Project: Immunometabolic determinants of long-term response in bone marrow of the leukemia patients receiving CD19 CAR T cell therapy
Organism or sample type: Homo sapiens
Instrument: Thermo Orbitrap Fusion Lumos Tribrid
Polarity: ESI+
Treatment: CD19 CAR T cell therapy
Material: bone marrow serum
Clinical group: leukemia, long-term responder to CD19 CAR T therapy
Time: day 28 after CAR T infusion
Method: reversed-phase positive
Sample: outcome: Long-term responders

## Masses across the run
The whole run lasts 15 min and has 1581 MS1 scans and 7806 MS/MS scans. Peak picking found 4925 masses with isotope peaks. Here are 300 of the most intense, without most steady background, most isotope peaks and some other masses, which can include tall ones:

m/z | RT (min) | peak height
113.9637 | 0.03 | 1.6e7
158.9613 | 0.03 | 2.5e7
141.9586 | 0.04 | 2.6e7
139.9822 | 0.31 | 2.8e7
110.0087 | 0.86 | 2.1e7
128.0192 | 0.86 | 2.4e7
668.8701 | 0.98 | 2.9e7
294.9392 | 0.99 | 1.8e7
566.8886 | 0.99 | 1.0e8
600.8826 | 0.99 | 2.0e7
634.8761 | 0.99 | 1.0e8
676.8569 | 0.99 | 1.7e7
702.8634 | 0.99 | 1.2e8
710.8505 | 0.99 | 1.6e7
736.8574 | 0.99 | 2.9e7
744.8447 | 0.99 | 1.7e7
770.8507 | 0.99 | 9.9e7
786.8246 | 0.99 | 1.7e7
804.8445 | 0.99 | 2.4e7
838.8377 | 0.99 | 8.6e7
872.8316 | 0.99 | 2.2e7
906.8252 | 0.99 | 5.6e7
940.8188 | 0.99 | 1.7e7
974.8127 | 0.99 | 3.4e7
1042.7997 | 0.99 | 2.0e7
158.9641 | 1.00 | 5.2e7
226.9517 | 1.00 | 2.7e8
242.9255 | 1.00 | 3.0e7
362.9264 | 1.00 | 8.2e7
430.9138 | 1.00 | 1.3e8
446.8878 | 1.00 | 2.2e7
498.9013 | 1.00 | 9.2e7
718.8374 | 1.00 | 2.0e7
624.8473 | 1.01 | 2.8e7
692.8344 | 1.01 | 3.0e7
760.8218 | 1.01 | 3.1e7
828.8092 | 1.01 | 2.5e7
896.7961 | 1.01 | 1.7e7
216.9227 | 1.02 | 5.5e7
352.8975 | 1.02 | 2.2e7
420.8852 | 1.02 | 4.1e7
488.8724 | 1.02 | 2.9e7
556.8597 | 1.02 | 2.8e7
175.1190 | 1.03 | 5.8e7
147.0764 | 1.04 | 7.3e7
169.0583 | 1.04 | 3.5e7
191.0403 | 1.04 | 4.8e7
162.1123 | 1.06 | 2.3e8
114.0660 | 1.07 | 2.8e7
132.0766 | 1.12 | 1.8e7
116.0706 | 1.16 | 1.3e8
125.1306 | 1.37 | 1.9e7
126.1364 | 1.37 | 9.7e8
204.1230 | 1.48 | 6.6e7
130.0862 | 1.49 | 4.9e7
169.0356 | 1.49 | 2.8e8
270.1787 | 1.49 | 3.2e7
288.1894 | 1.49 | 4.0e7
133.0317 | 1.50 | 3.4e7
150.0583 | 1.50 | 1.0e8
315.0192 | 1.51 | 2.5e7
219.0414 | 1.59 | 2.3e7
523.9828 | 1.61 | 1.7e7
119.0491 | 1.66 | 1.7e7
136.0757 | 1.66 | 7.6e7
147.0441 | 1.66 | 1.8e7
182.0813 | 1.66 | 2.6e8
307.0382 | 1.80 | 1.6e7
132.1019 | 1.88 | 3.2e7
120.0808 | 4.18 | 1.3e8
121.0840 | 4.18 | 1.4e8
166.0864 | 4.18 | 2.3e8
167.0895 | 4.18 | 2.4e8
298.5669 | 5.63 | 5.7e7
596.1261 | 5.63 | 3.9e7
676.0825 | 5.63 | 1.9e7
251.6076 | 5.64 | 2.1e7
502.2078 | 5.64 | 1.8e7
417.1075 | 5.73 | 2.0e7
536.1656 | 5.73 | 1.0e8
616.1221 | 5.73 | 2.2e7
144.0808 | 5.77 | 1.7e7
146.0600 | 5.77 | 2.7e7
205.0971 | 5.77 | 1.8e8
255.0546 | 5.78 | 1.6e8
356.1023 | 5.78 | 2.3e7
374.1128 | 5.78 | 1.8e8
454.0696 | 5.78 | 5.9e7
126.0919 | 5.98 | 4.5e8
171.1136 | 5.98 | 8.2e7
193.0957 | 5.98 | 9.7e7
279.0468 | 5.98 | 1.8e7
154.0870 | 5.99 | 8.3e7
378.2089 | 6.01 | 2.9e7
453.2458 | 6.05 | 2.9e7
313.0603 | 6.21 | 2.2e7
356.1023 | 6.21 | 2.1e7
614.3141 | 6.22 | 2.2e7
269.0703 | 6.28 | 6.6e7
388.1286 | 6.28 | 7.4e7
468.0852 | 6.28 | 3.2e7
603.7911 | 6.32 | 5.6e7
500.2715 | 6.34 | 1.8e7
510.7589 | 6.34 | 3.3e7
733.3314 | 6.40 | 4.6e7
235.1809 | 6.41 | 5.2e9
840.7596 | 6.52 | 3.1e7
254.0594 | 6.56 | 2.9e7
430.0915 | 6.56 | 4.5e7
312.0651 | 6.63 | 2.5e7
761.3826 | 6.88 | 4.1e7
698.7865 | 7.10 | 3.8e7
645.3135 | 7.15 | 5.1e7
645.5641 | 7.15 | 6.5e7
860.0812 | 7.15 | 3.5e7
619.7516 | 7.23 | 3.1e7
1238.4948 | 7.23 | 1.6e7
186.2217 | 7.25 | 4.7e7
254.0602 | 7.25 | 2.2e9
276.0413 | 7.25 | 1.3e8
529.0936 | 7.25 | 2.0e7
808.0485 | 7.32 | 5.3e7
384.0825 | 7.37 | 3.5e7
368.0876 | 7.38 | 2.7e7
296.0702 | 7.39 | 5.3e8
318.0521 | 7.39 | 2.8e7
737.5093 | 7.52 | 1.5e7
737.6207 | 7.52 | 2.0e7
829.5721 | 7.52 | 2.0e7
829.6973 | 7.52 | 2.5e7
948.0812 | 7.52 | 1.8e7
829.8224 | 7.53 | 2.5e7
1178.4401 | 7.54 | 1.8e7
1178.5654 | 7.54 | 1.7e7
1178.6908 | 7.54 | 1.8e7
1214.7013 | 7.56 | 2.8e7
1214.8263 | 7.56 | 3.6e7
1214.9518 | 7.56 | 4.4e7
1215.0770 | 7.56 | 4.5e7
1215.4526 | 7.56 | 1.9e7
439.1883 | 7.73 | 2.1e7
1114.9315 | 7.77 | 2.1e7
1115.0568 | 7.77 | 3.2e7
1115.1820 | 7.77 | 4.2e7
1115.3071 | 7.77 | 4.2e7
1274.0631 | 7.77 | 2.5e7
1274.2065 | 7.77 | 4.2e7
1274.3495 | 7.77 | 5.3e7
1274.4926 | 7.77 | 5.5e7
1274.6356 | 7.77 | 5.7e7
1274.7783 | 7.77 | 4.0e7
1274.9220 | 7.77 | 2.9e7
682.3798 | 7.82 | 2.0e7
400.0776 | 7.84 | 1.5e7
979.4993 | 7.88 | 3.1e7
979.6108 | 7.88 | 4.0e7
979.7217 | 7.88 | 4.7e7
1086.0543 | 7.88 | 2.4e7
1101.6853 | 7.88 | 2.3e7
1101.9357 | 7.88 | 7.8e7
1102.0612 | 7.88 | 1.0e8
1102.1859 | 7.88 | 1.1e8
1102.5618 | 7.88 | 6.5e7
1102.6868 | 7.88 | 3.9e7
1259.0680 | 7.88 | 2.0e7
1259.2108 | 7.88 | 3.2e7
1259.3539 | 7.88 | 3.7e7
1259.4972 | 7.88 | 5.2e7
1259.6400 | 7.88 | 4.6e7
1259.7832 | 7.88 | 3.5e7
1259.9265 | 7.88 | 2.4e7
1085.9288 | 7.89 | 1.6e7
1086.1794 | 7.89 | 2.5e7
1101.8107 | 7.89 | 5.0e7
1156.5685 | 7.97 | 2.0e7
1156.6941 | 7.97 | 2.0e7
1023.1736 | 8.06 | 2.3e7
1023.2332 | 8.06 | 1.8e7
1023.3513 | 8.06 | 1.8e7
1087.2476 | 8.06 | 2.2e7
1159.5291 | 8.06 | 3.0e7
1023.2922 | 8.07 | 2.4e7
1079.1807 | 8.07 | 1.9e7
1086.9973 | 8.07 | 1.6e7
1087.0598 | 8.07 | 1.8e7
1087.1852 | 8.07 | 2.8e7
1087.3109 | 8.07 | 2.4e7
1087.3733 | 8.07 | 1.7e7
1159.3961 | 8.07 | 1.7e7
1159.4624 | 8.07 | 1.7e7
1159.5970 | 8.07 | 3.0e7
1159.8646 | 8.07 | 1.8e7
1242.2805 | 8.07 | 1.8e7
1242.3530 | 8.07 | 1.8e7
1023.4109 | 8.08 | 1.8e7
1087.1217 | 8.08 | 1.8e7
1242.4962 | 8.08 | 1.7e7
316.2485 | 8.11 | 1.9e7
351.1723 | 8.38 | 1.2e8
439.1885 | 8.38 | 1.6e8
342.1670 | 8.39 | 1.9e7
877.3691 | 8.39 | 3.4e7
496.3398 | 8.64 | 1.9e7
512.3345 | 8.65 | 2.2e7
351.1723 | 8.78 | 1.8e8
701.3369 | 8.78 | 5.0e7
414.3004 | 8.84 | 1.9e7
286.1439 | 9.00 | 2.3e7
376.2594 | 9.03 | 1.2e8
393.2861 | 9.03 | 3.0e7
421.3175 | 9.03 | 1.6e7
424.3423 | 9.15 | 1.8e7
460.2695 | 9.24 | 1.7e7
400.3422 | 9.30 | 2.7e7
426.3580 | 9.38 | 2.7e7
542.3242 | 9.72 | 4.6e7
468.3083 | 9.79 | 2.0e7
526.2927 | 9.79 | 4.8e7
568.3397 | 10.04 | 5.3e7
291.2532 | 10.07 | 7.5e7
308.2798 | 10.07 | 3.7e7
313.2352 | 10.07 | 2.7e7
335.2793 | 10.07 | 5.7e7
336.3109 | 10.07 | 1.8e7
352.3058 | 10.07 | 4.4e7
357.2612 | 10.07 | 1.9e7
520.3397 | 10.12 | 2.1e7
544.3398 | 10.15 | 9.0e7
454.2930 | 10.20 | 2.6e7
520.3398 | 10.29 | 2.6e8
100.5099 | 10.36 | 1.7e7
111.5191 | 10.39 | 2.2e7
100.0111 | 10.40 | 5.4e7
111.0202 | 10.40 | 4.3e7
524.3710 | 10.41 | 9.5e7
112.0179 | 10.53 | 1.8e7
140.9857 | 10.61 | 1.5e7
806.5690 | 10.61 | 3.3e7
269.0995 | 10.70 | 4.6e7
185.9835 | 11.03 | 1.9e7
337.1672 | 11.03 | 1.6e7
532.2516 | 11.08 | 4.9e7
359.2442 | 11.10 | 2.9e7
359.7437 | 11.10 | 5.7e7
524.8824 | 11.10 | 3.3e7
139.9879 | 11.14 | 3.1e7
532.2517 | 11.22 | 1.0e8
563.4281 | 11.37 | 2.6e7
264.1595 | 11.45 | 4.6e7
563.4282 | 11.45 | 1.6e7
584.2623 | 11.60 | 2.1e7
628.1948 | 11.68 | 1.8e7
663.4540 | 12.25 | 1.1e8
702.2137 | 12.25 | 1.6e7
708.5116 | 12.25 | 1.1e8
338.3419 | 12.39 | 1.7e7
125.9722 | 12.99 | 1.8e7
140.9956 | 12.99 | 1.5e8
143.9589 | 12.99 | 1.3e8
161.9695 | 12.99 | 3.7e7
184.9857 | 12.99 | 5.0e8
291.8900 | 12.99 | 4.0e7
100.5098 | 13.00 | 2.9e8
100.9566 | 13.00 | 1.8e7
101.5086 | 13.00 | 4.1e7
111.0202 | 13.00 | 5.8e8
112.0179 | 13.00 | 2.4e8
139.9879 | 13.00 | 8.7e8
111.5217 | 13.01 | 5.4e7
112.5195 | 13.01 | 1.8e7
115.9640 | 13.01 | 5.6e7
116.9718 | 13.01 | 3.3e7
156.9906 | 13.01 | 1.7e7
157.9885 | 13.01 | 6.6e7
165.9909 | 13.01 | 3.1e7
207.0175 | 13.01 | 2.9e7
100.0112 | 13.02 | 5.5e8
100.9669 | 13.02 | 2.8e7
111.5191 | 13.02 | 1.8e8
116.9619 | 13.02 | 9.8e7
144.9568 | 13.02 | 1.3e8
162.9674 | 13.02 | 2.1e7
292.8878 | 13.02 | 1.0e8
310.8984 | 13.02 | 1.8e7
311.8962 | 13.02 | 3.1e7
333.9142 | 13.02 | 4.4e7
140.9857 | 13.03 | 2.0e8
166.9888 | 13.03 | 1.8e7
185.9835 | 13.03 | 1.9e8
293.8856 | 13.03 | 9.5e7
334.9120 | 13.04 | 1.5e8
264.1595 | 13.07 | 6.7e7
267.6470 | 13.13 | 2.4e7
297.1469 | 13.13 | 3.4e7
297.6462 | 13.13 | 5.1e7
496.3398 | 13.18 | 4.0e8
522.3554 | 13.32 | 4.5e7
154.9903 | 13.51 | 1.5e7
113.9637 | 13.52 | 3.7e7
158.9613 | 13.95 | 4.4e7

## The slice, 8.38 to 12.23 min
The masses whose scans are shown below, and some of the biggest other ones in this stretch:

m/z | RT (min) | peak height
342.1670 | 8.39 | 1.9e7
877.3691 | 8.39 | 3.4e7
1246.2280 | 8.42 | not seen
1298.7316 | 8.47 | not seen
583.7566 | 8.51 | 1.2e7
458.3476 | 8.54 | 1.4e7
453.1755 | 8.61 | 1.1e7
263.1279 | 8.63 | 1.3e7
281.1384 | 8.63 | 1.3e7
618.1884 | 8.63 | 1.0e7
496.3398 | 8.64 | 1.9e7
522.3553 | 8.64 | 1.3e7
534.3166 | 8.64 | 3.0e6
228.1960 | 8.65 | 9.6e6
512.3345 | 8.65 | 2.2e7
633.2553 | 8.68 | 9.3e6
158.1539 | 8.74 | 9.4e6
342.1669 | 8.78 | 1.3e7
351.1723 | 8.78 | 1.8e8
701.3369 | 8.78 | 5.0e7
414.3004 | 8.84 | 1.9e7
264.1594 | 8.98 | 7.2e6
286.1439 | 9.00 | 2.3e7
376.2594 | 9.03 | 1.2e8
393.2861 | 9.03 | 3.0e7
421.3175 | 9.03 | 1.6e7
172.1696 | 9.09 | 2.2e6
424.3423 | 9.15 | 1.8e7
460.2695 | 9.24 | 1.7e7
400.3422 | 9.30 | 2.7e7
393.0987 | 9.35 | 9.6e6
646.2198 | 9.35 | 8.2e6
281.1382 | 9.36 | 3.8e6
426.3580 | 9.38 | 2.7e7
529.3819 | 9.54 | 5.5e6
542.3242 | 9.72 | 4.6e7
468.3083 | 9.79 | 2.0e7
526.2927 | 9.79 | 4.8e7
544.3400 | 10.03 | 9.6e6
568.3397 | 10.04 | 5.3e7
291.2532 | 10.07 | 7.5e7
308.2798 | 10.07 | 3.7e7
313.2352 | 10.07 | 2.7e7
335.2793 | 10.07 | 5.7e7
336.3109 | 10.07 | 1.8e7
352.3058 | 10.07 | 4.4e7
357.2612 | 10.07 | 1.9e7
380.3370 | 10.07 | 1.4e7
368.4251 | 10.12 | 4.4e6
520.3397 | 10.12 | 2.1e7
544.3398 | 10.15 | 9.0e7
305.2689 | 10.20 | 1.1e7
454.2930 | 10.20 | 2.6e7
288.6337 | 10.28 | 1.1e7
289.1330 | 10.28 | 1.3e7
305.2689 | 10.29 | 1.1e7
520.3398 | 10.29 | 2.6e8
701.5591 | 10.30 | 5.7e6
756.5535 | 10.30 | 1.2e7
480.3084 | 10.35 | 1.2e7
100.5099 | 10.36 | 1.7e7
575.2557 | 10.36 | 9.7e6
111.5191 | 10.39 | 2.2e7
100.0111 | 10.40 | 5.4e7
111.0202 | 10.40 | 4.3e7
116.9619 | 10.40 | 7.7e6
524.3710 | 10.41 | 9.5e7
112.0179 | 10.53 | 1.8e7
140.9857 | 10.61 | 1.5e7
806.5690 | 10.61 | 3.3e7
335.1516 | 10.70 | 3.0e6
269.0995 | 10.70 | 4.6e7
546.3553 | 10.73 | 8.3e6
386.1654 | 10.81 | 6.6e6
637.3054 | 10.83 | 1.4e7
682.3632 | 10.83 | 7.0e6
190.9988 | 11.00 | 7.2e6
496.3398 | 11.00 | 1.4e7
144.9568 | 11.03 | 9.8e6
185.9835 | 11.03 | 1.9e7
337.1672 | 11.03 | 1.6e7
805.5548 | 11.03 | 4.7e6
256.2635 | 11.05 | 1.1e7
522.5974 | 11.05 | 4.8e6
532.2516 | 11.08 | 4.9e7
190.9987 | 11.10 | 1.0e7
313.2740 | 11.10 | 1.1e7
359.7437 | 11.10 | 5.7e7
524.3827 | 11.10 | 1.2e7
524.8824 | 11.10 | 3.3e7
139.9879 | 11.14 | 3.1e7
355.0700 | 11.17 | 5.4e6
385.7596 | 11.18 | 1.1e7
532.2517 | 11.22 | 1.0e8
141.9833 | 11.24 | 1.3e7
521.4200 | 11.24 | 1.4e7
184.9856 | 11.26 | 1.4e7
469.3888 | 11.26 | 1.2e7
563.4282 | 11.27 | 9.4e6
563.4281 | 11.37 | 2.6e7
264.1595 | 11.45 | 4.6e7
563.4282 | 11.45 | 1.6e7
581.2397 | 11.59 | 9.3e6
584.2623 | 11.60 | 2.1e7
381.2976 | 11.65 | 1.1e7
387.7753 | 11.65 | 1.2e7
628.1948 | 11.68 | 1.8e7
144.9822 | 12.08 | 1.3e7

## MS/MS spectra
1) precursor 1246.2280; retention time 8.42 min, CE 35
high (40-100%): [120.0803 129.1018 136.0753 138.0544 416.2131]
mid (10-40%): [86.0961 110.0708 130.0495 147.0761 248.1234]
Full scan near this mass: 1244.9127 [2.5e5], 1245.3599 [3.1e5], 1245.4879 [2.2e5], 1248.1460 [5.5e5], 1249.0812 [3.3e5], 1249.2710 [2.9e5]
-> No annotation.

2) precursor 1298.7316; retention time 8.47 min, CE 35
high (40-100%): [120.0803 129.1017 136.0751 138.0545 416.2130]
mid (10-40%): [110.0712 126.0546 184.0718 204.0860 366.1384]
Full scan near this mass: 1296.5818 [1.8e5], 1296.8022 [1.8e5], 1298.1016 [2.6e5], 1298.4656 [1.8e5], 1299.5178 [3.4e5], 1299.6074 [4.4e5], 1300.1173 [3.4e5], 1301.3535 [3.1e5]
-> Not annotated.

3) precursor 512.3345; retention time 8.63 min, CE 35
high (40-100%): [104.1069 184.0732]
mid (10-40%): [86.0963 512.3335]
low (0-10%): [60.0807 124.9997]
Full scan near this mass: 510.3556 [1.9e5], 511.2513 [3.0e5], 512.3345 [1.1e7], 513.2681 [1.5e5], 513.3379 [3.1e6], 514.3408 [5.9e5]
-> A weak lead: LPC 16:0;O, C24H50NO8P, [M+H]+. Estimated probability 0.99.
Peak formulas, by exact mass: m/z 512.3335 precursor | m/z 184.0732 C5H15NO4P+ | m/z 124.9997 C2H6O4P+ | m/z 104.1069 C5H14NO+ | m/z 86.0963 C5H12N+ | m/z 60.0807 C3H10N+

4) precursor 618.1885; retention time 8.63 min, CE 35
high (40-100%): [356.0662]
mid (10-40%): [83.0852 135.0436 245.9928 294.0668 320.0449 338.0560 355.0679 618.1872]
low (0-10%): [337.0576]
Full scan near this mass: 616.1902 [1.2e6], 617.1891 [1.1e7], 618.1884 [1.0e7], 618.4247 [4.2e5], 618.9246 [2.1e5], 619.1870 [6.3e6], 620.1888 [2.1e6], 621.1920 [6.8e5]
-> Unassigned.

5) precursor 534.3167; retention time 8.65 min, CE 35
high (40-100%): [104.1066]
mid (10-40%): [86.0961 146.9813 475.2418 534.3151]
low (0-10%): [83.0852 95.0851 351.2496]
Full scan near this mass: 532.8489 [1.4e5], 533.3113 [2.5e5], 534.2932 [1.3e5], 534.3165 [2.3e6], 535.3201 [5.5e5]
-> Elutes with scan 3, and the two masses fit one molecule, C24H50NO8P, as [M+H]+ there and [M+Na]+ here. A weak lead: LPC 16:0;O, C24H50NO8P, [M+Na]+. Estimated probability 0.96.
Peak formulas, by exact mass: m/z 534.3151 precursor | m/z 475.2418 C21H41NaO8P+ | m/z 351.2496 C19H36NaO4+ | m/z 146.9813 C2H5NaO4P+ | m/z 104.1066 C5H14NO+ | m/z 86.0961 C5H12N+

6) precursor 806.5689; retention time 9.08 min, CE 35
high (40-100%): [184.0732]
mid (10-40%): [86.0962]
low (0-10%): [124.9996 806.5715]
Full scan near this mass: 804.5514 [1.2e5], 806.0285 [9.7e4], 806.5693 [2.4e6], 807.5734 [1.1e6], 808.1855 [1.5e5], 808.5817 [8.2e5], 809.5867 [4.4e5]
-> [M+H]+ of PC 38:6, C46H80NO8P (rule-based lipid annotation).
Peak formulas, by exact mass: m/z 806.5715 precursor | m/z 184.0732 C5H15NO4P+ | m/z 124.9996 C2H6O4P+ | m/z 86.0962 C5H12N+

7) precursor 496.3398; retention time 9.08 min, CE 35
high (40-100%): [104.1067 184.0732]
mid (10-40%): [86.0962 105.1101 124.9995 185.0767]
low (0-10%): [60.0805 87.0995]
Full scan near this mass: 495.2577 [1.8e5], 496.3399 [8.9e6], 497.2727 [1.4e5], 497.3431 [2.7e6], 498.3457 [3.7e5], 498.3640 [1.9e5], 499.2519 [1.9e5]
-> lysophosphatidylcholine; LPC 16:0; C24H50NO7P; [M+H]+.
Peak formulas, by exact mass: m/z 184.0732 C5H15NO4P+ | m/z 124.9995 C2H6O4P+ | m/z 104.1067 C5H14NO+ | m/z 86.0962 C5H12N+ | m/z 60.0805 C3H10N+

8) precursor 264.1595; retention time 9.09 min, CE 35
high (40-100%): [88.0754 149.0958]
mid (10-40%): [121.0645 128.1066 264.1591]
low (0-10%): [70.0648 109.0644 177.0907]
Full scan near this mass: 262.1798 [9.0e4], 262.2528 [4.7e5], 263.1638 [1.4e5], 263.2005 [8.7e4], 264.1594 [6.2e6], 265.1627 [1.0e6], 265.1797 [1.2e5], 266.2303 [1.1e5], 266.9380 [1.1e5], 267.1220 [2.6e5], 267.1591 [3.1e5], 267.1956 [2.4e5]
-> Ion C15H22NO3+, likely [M+H]+ of C15H21NO3; structure open. Estimated probability 0.99. Likely class: Organooxygen compounds.
Peak formulas, by exact mass: m/z 264.1591 precursor | m/z 149.0958 C10H13O+ | m/z 128.1066 C7H14NO+ | m/z 121.0645 C8H9O+ | m/z 109.0644 C7H9O+ | m/z 88.0754 C4H10NO+ | m/z 70.0648 C4H8N+
Ranked candidates for C15H21NO3 [M+H]+: 49% 1-(4-methoxyphenyl)-2-methyl-2-morpholin-4-ylpropan-1-one, COc1ccc(C(=O)C(C)(C)N2CCOCC2)cc1 | 26% 1-(3-methoxyphenyl)-2-methyl-2-morpholin-4-ylpropan-1-one, COc1cccc(C(=O)C(C)(C)N2CCOCC2)c1 | 25% none of these

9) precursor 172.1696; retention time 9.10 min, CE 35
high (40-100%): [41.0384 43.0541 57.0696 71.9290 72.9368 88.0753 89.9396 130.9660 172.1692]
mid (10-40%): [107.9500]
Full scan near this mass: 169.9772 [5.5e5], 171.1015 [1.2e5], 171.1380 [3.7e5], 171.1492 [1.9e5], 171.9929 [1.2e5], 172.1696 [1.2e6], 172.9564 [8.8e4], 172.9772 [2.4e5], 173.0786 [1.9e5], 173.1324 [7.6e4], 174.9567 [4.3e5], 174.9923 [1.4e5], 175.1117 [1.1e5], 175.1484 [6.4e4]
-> Ion C10H22NO+, likely [M+H]+ of C10H21NO; structure open. Estimated probability 0.99.
Peak formulas, by exact mass: m/z 172.1692 precursor | m/z 88.0753 C4H10NO+ | m/z 57.0696 C4H9+ | m/z 43.0541 C3H7+ | m/z 41.0384 C3H5+
Ranked candidates for C10H21NO [M+H]+: 17% Decanamide, CCCCCCCCCC(N)=O | 83% none of these

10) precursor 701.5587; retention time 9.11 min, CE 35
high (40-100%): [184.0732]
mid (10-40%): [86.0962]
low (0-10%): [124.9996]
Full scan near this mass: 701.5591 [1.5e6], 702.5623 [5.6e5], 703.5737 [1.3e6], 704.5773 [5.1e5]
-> Lipid SM 34:2;O2 (C39H77N2O6P, [M+H]+); chains and positions are not fixed. Estimated probability 0.97.
Peak formulas, by exact mass: m/z 184.0732 C5H15NO4P+ | m/z 124.9996 C2H6O4P+ | m/z 86.0962 C5H12N+

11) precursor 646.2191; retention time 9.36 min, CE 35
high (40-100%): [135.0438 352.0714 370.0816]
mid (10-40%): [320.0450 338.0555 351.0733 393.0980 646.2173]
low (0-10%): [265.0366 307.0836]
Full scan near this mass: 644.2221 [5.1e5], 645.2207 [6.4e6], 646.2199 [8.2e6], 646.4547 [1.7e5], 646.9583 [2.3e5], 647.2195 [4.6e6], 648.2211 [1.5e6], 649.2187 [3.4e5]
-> Formula candidates: C32H37N3NaO8S+ 0.16.

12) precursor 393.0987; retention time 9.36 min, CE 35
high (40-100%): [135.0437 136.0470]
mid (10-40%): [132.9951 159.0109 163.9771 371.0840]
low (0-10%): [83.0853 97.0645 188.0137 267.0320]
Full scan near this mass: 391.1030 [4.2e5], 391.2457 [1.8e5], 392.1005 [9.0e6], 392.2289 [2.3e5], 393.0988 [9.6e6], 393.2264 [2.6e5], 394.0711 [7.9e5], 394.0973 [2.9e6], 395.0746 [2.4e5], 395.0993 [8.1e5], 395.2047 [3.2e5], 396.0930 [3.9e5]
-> No annotation.

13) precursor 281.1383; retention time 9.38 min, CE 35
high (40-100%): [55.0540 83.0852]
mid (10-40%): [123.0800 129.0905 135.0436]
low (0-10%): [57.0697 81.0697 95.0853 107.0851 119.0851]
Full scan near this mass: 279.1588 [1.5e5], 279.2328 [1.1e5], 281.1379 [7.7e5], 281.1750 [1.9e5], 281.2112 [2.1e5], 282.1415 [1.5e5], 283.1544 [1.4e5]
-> [M+H]+ of C15H20O5; a weak lead is 3-(4-carboxy-4-methylpentoxy)-4-methylbenzoic acid, Cc1ccc(C(=O)O)cc1OCCCC(C)(C)C(=O)O or something close to it. Estimated probability 0.51.
Peak formulas, by exact mass: m/z 135.0436 C8H7O2+ | m/z 129.0905 C7H13O2+ | m/z 123.0800 C8H11O+ | m/z 119.0851 C9H11+ | m/z 107.0851 C8H11+ | m/z 95.0853 C7H11+ | m/z 83.0852 C6H11+ | m/z 81.0697 C6H9+ | m/z 57.0697 C4H9+ | m/z 55.0540 C4H7+
Ranked candidates for C15H20O5 [M+H]+: 38% 3-(4-carboxy-4-methylpentoxy)-4-methylbenzoic acid, Cc1ccc(C(=O)O)cc1OCCCC(C)(C)C(=O)O | 62% none of these

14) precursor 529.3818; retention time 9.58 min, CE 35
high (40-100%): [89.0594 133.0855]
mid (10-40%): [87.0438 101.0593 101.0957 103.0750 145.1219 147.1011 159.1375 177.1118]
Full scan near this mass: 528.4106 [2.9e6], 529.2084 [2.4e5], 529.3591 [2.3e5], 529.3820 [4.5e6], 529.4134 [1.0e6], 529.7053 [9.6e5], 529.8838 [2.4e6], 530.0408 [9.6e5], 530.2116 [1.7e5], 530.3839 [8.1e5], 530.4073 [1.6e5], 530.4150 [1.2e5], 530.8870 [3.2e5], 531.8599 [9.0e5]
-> No confident match or formula. The spectrum may be mixed.

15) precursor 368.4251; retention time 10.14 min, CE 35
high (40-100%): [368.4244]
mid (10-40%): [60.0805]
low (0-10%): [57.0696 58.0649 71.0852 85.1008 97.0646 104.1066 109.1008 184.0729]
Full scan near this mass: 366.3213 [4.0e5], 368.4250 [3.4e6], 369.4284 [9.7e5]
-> [M]+ of C25H54N; probably docosyl(trimethyl)azanium, CCCCCCCCCCCCCCCCCCCCCC[N+](C)(C)C or a near isomer. Estimated probability 0.72.
Peak formulas, by exact mass: m/z 368.4244 precursor | m/z 85.1008 C6H13+ | m/z 71.0852 C5H11+ | m/z 60.0805 C3H10N+ | m/z 58.0649 C3H8N+ | m/z 57.0696 C4H9+

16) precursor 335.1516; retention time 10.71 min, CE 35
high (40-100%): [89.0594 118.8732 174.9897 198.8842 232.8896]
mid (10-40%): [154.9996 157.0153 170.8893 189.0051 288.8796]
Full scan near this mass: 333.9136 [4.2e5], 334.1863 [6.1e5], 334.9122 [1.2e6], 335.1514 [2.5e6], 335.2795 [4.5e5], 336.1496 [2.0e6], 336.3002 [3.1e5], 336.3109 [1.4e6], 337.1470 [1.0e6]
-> Reads as nickel adduct ion (NiC18H29O2+). This scan alone may not settle the call. Estimated probability 0.86.

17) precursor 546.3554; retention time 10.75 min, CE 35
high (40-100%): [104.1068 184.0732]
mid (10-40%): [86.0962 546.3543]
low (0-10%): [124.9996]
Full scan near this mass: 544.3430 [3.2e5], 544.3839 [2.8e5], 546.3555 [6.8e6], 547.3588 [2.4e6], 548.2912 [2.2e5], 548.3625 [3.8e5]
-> Likely the lipid LPC 20:3 (C28H52NO7P, [M+H]+). Estimated probability 0.71.
Peak formulas, by exact mass: m/z 546.3543 precursor | m/z 184.0732 C5H15NO4P+ | m/z 124.9996 C2H6O4P+ | m/z 104.1068 C5H14NO+ | m/z 86.0962 C5H12N+

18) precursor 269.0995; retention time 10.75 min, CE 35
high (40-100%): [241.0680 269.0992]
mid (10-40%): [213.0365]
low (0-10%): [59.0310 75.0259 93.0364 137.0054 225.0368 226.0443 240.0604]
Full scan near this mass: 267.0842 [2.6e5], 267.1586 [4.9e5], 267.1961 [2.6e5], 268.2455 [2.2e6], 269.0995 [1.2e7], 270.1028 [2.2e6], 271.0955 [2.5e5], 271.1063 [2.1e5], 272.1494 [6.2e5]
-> Likely 2,4-Diethyl-thioxanthen-9-one, CCc1cc(CC)c2sc3ccccc3c(=O)c2c1 (C17H16OS, [M+H]+). Estimated probability 0.74. Likely class: Benzothiophenes.
Peak formulas, by exact mass: m/z 269.0992 precursor | m/z 241.0680 C15H13OS+ | m/z 240.0604 C15H12OS+• | m/z 225.0368 C14H9OS+ | m/z 213.0365 C13H9OS+ | m/z 137.0054 C7H5OS+ | m/z 93.0364 C3H9OS+ | m/z 75.0259 C3H7S+
Ranked candidates for C17H16OS [M+H]+: 74% 2,4-Diethyl-thioxanthen-9-one, CCc1cc(CC)c2sc3ccccc3c(=O)c2c1 | 26% none of these

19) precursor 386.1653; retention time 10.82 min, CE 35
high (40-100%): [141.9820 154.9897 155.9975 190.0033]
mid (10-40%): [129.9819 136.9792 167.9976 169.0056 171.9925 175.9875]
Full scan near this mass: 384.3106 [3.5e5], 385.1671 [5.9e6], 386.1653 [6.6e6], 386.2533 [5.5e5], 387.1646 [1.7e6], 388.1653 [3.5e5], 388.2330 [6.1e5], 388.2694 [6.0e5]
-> Reads as iron adduct ion (FeC14H36NO5S+). Estimated probability 0.82.

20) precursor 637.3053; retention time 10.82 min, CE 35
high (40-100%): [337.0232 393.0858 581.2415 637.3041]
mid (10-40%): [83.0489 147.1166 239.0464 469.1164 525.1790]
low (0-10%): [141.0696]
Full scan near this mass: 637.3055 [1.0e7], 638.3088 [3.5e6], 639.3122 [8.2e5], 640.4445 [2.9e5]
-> [M+H]+ of C33H50O8P2; best candidate, uncertain: CC(C)(C)c1ccc(OP2(=O)OCC3(CO2)COP(=O)(Oc2ccc(C(C)(C)C)cc2C(C)(C)C)OC3)c(C(C)(C)C)c1. Estimated probability 0.63.
Peak formulas, by exact mass: m/z 637.3041 precursor | m/z 581.2415 C29H43O8P2+ | m/z 525.1790 C25H35O8P2+ | m/z 469.1164 C21H27O8P2+ | m/z 393.0858 C15H23O8P2+ | m/z 337.0232 C11H15O8P2+ | m/z 239.0464 C11H12O4P+ | m/z 147.1166 C11H15+ | m/z 141.0696 C11H9+ | m/z 83.0489 C5H7O+
Ranked candidates for C33H50O8P2 [M+H]+: 63% CC(C)(C)c1ccc(OP2(=O)OCC3(CO2)COP(=O)(Oc2ccc(C(C)(C)C)cc2C(C)(C)C)OC3)c(C(C)(C)C)c1 | 37% none of these

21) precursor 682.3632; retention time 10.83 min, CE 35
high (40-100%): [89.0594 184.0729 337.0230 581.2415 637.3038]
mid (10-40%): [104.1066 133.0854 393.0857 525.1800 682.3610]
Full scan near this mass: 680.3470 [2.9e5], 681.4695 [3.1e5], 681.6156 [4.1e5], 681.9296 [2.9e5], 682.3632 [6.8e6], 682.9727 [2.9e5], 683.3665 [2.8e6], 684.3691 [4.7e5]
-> Neutral losses: C2H7N to 637.3038. Formula candidates: C35H58NO8P2+ 0.61. If C35H58NO8P2+: assigned ions: 637.3038 C33H51O8P2+, 581.2415 C29H43O8P2+, 525.1800 C25H35O8P2+, 393.0857 C15H23O8P2+, 337.0230 C11H15O8P2+, 184.0729 C5H15NO4P+, 104.1066 C5H14NO+.

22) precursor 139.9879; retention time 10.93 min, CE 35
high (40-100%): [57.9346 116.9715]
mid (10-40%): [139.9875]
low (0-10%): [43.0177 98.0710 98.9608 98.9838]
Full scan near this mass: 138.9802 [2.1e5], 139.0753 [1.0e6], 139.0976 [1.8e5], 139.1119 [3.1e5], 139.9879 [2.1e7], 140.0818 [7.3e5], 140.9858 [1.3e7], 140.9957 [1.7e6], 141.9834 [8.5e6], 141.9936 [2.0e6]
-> Reads as inorganic or metal-containing ion. Estimated probability 0.80.

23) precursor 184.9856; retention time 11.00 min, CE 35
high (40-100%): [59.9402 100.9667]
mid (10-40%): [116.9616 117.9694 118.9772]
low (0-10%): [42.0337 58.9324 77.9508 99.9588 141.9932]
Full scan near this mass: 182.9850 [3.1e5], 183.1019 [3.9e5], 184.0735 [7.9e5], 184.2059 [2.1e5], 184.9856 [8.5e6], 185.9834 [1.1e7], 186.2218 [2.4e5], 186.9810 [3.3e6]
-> Reads as inorganic or metal-containing ion. Estimated probability 0.80.

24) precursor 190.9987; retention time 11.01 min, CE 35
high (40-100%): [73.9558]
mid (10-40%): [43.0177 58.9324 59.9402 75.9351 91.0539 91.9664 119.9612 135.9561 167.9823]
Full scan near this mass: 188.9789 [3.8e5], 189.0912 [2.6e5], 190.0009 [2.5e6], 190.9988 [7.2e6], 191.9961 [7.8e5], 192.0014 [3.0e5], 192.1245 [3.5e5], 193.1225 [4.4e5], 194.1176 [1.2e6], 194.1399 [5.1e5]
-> Reads as inorganic or metal-containing ion. Estimated probability 0.80.

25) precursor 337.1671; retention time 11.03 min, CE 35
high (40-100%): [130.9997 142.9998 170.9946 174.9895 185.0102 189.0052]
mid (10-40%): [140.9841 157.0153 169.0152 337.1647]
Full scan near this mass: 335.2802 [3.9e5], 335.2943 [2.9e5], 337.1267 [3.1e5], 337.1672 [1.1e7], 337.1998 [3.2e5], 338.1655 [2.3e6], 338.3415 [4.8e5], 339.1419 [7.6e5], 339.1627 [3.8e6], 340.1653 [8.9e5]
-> Reads as nickel adduct ion (NiC18H31O2+). Estimated probability 0.95.

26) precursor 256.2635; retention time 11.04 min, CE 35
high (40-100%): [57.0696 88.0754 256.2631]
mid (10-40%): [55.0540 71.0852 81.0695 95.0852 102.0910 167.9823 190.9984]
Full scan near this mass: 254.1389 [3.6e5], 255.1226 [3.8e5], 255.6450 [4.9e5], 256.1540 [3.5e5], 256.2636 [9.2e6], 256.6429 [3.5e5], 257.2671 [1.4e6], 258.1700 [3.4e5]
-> [M+H]+ of C16H33NO; a weak lead is Palmitamide, CCCCCCCCCCCCCCCC(N)=O or something close to it. This scan alone may not settle the call. Estimated probability 0.68.
Peak formulas, by exact mass: m/z 256.2631 precursor | m/z 102.0910 C5H12NO+ | m/z 95.0852 C7H11+ | m/z 88.0754 C4H10NO+ | m/z 81.0695 C6H9+ | m/z 71.0852 C5H11+ | m/z 57.0696 C4H9+ | m/z 55.0540 C4H7+

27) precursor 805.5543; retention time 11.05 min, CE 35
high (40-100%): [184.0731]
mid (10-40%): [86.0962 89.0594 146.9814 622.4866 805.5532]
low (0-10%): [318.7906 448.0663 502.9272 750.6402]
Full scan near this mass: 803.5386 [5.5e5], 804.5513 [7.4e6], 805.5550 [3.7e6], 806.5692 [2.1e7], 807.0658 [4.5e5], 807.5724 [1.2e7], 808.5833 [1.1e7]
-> A weak lead: PC 38:7, C46H78NO8P, [M+H]+. What was isolated is the M+1 isotope of that ion. Estimated probability 0.67.

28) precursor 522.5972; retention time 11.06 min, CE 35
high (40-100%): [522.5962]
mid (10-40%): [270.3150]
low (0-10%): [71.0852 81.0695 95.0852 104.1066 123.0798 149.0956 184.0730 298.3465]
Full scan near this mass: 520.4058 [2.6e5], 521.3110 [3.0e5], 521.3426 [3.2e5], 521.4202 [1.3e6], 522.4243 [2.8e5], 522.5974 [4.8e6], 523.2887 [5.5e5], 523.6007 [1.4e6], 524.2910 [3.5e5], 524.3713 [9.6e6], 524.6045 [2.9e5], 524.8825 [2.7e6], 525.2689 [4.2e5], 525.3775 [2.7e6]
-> No annotation.

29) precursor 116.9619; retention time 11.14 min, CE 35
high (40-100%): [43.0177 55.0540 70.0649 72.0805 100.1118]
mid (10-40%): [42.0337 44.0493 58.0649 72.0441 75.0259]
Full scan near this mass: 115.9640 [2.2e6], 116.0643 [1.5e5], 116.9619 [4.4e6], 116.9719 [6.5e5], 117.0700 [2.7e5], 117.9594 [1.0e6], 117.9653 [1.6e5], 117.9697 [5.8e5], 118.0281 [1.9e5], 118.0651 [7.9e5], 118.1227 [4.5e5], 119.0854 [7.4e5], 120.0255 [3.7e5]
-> Not annotated.

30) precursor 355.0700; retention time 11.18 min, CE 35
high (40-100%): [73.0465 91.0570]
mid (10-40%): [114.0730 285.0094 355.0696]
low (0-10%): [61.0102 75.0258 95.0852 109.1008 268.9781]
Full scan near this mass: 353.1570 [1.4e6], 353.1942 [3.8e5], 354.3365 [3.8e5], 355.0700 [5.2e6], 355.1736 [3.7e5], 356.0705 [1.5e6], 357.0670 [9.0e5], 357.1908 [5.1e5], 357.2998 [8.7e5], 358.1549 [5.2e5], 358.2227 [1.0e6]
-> Reads as siloxane background ion. Estimated probability 0.95.

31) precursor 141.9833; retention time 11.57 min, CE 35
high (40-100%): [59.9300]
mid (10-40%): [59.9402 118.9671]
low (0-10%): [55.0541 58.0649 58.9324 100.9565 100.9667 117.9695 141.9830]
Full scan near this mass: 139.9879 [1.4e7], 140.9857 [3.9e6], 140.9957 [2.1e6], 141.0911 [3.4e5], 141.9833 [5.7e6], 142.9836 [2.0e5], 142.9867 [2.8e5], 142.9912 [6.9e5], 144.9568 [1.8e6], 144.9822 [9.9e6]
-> Reads as inorganic or metal-containing ion. Estimated probability 0.80.

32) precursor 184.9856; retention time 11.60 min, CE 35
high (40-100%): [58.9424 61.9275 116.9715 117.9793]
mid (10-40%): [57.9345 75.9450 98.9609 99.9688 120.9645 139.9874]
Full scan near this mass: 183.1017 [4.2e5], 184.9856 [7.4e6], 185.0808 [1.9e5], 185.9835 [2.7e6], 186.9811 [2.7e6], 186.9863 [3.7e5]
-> Reads as inorganic or metal-containing ion. Estimated probability 0.80.

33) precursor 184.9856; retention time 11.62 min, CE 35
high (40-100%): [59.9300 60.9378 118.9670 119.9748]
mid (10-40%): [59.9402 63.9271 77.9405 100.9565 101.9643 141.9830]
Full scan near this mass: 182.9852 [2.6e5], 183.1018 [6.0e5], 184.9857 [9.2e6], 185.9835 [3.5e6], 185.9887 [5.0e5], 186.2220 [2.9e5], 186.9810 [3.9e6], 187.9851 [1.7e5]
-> Reads as inorganic or metal-containing ion. Estimated probability 0.80.

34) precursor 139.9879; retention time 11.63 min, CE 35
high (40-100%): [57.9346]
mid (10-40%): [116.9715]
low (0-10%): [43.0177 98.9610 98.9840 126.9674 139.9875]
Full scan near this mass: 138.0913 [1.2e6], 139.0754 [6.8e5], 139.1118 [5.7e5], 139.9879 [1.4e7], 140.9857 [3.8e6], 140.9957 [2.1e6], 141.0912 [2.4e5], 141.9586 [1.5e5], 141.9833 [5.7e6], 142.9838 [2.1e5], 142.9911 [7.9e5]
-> Reads as inorganic or metal-containing ion. Estimated probability 0.80.

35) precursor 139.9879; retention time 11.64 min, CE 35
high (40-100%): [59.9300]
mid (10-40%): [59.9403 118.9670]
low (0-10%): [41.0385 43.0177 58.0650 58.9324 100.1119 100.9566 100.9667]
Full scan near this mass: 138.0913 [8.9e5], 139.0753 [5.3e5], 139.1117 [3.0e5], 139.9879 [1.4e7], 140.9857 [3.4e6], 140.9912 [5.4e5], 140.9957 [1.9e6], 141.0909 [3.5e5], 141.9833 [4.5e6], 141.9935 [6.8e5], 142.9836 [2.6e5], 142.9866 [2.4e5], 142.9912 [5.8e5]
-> Reads as inorganic or metal-containing ion. Estimated probability 0.80.

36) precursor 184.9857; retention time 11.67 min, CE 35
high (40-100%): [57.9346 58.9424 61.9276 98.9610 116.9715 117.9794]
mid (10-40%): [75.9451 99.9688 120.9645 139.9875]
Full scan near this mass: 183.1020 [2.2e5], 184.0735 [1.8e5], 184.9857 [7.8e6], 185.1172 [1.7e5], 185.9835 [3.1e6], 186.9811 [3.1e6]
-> Reads as inorganic or metal-containing ion. Estimated probability 0.80.

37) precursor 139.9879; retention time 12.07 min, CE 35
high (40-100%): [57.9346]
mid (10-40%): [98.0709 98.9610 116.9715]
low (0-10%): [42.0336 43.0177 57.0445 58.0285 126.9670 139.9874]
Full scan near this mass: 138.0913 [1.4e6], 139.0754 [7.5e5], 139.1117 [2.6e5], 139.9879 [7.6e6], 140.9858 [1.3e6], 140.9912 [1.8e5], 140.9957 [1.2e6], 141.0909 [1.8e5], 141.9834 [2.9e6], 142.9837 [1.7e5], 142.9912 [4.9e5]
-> Reads as inorganic or metal-containing ion. Estimated probability 0.80.

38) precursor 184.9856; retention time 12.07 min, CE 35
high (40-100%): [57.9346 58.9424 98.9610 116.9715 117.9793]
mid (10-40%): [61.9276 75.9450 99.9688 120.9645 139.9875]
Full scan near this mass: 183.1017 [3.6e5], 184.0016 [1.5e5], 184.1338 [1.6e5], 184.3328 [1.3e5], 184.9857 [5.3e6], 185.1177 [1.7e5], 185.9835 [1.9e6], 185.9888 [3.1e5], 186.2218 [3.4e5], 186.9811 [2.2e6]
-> Reads as inorganic or metal-containing ion. Estimated probability 0.80.

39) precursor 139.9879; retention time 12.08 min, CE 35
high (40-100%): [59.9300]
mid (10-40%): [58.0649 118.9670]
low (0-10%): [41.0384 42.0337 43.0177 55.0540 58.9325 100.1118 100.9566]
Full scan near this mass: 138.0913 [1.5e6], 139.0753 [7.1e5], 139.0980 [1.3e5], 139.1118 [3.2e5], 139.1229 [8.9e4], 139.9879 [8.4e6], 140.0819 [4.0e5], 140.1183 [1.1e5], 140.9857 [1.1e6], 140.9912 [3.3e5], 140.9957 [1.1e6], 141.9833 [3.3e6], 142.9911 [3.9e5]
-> Reads as inorganic or metal-containing ion. Estimated probability 0.80.

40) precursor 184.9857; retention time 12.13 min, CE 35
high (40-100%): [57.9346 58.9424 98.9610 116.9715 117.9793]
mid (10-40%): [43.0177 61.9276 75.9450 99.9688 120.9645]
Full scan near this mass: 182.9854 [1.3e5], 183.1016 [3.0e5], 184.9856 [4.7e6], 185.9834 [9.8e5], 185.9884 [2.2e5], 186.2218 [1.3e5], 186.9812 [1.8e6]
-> Reads as inorganic or metal-containing ion. Estimated probability 0.80.

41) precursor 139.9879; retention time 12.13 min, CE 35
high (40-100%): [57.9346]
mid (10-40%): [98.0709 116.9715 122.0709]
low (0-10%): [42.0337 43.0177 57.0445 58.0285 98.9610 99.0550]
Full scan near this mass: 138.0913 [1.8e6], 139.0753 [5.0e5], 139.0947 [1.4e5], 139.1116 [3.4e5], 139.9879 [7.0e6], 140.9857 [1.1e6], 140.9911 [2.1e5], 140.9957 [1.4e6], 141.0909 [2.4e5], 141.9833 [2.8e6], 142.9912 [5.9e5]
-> Reads as inorganic or metal-containing ion. This scan alone may not settle the call. Estimated probability 0.78.

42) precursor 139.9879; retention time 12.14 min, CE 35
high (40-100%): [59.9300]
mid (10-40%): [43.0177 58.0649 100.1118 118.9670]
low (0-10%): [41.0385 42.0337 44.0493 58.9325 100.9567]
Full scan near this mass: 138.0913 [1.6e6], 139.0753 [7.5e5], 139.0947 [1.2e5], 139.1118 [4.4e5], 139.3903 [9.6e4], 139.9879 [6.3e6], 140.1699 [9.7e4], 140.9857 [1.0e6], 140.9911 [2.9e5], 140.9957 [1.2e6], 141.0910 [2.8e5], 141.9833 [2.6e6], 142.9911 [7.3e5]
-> Reads as inorganic or metal-containing ion. Estimated probability 0.80.

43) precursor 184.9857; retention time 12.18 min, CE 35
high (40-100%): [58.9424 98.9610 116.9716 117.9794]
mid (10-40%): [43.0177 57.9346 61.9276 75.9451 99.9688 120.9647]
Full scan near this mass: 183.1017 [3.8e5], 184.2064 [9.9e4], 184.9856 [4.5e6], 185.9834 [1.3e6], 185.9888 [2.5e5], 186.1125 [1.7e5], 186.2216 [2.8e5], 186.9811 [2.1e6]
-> Reads as inorganic or metal-containing ion. Estimated probability 0.80.

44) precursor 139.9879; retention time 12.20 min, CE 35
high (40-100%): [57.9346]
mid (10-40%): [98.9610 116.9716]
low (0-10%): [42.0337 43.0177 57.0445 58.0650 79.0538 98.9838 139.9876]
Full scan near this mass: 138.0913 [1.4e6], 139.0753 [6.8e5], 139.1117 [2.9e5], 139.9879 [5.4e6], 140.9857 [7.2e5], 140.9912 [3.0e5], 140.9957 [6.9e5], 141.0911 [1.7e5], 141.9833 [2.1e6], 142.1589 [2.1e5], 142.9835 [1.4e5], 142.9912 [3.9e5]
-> Reads as inorganic or metal-containing ion. Estimated probability 0.80.

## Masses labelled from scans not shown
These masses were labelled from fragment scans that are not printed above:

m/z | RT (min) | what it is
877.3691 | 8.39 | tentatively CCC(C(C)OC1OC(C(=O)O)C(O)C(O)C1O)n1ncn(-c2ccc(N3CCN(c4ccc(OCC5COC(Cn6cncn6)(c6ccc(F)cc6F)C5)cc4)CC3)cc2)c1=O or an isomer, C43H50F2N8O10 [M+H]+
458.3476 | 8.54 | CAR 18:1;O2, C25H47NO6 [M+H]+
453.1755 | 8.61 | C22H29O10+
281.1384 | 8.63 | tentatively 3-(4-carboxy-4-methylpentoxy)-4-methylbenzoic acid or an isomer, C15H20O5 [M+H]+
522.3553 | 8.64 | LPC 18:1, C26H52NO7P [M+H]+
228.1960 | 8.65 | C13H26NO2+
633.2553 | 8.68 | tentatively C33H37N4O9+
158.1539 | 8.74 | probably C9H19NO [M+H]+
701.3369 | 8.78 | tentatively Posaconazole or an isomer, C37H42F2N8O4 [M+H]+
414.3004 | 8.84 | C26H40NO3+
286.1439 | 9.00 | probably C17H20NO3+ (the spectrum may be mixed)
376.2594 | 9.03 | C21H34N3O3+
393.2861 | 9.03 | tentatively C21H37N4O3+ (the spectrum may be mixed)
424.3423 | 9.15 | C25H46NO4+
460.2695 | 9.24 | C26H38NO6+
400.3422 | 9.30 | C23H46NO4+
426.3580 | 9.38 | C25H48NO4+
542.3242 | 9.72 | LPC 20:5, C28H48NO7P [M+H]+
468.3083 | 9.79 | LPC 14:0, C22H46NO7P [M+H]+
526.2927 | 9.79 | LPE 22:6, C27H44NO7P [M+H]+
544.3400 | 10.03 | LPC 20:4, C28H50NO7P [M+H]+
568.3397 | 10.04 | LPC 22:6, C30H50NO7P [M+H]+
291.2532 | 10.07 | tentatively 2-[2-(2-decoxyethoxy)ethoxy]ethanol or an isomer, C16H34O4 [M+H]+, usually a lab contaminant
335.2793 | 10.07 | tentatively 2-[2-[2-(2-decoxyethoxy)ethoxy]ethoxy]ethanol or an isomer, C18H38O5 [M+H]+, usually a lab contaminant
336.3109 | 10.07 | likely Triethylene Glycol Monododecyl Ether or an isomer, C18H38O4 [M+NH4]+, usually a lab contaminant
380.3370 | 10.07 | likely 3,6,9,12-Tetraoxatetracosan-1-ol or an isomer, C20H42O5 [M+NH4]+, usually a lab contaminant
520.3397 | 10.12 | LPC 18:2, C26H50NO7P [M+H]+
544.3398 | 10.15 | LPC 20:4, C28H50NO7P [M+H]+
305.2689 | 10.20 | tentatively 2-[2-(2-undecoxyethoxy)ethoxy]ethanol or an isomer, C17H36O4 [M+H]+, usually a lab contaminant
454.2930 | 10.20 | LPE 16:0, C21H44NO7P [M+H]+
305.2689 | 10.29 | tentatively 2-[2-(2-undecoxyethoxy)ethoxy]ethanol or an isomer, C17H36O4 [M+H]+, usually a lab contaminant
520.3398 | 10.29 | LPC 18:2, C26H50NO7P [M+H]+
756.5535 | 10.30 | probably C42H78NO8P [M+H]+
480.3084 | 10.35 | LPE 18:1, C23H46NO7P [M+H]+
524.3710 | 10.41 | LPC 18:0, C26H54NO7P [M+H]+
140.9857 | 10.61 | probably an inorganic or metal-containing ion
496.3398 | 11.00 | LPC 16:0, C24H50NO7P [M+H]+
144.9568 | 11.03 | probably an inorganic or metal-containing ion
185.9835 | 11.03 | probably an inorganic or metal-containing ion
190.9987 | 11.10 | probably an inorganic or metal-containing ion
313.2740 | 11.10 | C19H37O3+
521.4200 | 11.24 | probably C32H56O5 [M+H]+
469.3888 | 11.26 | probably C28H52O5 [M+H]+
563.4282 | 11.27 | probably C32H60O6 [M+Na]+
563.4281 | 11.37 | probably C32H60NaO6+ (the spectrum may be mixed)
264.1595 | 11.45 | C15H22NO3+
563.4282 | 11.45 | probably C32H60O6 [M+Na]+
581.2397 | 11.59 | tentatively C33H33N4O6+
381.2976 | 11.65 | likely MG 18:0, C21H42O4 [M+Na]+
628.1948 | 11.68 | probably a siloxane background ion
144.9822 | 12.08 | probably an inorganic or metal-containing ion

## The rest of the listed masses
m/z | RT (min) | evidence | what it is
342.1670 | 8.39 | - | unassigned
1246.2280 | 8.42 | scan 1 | unassigned
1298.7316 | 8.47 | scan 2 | unassigned
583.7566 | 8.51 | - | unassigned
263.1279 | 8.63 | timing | probably [M+H-H2O]+ of the molecule that gives 281.1384 (C15H20O5)
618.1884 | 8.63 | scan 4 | unassigned
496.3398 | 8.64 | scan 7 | LPC 16:0, C24H50NO7P [M+H]+
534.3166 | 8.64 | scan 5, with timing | probably [M+Na]+ of the molecule that gives 512.3345 (tentatively LPC 16:0;O)
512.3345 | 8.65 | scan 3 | tentatively LPC 16:0;O, C24H50NO8P [M+H]+
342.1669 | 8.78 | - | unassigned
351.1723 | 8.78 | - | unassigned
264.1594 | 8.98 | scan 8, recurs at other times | probably C15H21NO3 [M+H]+ (perhaps background, or a peak's tail)
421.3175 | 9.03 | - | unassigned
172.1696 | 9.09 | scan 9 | probably C10H21NO [M+H]+
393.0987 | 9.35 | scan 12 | unassigned
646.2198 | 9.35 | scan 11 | unassigned
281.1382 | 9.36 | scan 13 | tentatively 3-(4-carboxy-4-methylpentoxy)-4-methylbenzoic acid or an isomer, C15H20O5 [M+H]+
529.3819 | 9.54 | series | likely an ethoxylated polymer, in a series with steps of C2H4O
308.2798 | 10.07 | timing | probably [M+NH4]+ of the molecule that gives 291.2532 (tentatively 2-[2-(2-decoxyethoxy)ethoxy]ethanol or an isomer), usually a lab contaminant
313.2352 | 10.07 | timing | probably [M+Na]+ of the molecule that gives 291.2532 (tentatively 2-[2-(2-decoxyethoxy)ethoxy]ethanol or an isomer), usually a lab contaminant
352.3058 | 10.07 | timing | probably [M+NH4]+ of the molecule that gives 335.2793 (C18H38O5), usually a lab contaminant
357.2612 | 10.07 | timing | probably [M+Na]+ of the molecule that gives 335.2793 (C18H38O5), usually a lab contaminant
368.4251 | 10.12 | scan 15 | likely docosyl(trimethyl)azanium or an isomer, C25H54N [M]+, usually a lab contaminant
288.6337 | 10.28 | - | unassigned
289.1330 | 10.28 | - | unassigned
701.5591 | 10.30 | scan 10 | SM 34:2;O2, C39H77N2O6P [M+H]+
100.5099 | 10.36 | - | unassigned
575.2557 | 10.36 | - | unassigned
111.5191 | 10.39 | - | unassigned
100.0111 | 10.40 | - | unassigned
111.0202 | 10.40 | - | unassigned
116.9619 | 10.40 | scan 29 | unassigned
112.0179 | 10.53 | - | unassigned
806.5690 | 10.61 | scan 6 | PC 38:6, C46H80NO8P [M+H]+
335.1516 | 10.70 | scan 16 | probably a nickel adduct ion
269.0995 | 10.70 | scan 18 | likely 2,4-Diethyl-thioxanthen-9-one, C17H16OS [M+H]+, usually a lab contaminant
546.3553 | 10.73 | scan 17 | likely LPC 20:3, C28H52NO7P [M+H]+
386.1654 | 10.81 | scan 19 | probably an iron adduct ion
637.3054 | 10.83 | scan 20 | tentatively CC(C)(C)c1ccc(OP2(=O)OCC3(CO2)COP(=O)(Oc2ccc(C(C)(C)C)cc2C(C)(C)C)OC3)c(C(C)(C)C)c1, C33H50O8P2 [M+H]+, usually a lab contaminant
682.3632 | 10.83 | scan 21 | unassigned
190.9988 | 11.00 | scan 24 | probably an inorganic or metal-containing ion
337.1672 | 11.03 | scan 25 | probably a nickel adduct ion
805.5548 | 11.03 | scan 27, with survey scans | probably an isotope peak of 804.5512
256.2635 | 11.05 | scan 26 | tentatively Palmitamide or an isomer, C16H33NO [M+H]+, usually a lab contaminant
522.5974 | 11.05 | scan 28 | unassigned
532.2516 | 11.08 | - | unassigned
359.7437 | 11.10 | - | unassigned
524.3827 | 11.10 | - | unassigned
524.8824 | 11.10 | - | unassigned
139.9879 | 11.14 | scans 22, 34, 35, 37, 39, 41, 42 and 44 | probably an inorganic or metal-containing ion
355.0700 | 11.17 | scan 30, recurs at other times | probably a siloxane background ion (perhaps background, or a peak's tail)
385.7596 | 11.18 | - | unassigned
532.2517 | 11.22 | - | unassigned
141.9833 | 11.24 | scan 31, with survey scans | probably an isotope peak of 139.9879
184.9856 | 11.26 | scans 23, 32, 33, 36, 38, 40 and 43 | probably an inorganic or metal-containing ion
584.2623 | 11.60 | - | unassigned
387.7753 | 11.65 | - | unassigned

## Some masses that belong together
- At 8.63 min, 2 masses probably come from one molecule, tentatively 3-(4-carboxy-4-methylpentoxy)-4-methylbenzoic acid or an isomer (C15H20O5): 281.1384 [M+H]+ and 263.1279 [M+H-H2O]+.
- At 8.65 min, 2 masses probably come from one molecule, tentatively LPC 16:0;O (C24H50NO8P): 512.3345 [M+H]+ and 534.3166 [M+Na]+.
- At 10.07 min, 3 masses probably come from one molecule, tentatively 2-[2-(2-decoxyethoxy)ethoxy]ethanol or an isomer (C16H34O4), usually a lab contaminant: 291.2532 [M+H]+, 313.2352 [M+Na]+ and 308.2798 [M+NH4]+.
- At 10.07 min, 3 masses probably come from one molecule, tentatively 2-[2-[2-(2-decoxyethoxy)ethoxy]ethoxy]ethanol or an isomer (C18H38O5), usually a lab contaminant: 335.2793 [M+H]+, 357.2612 [M+Na]+ and 352.3058 [M+NH4]+.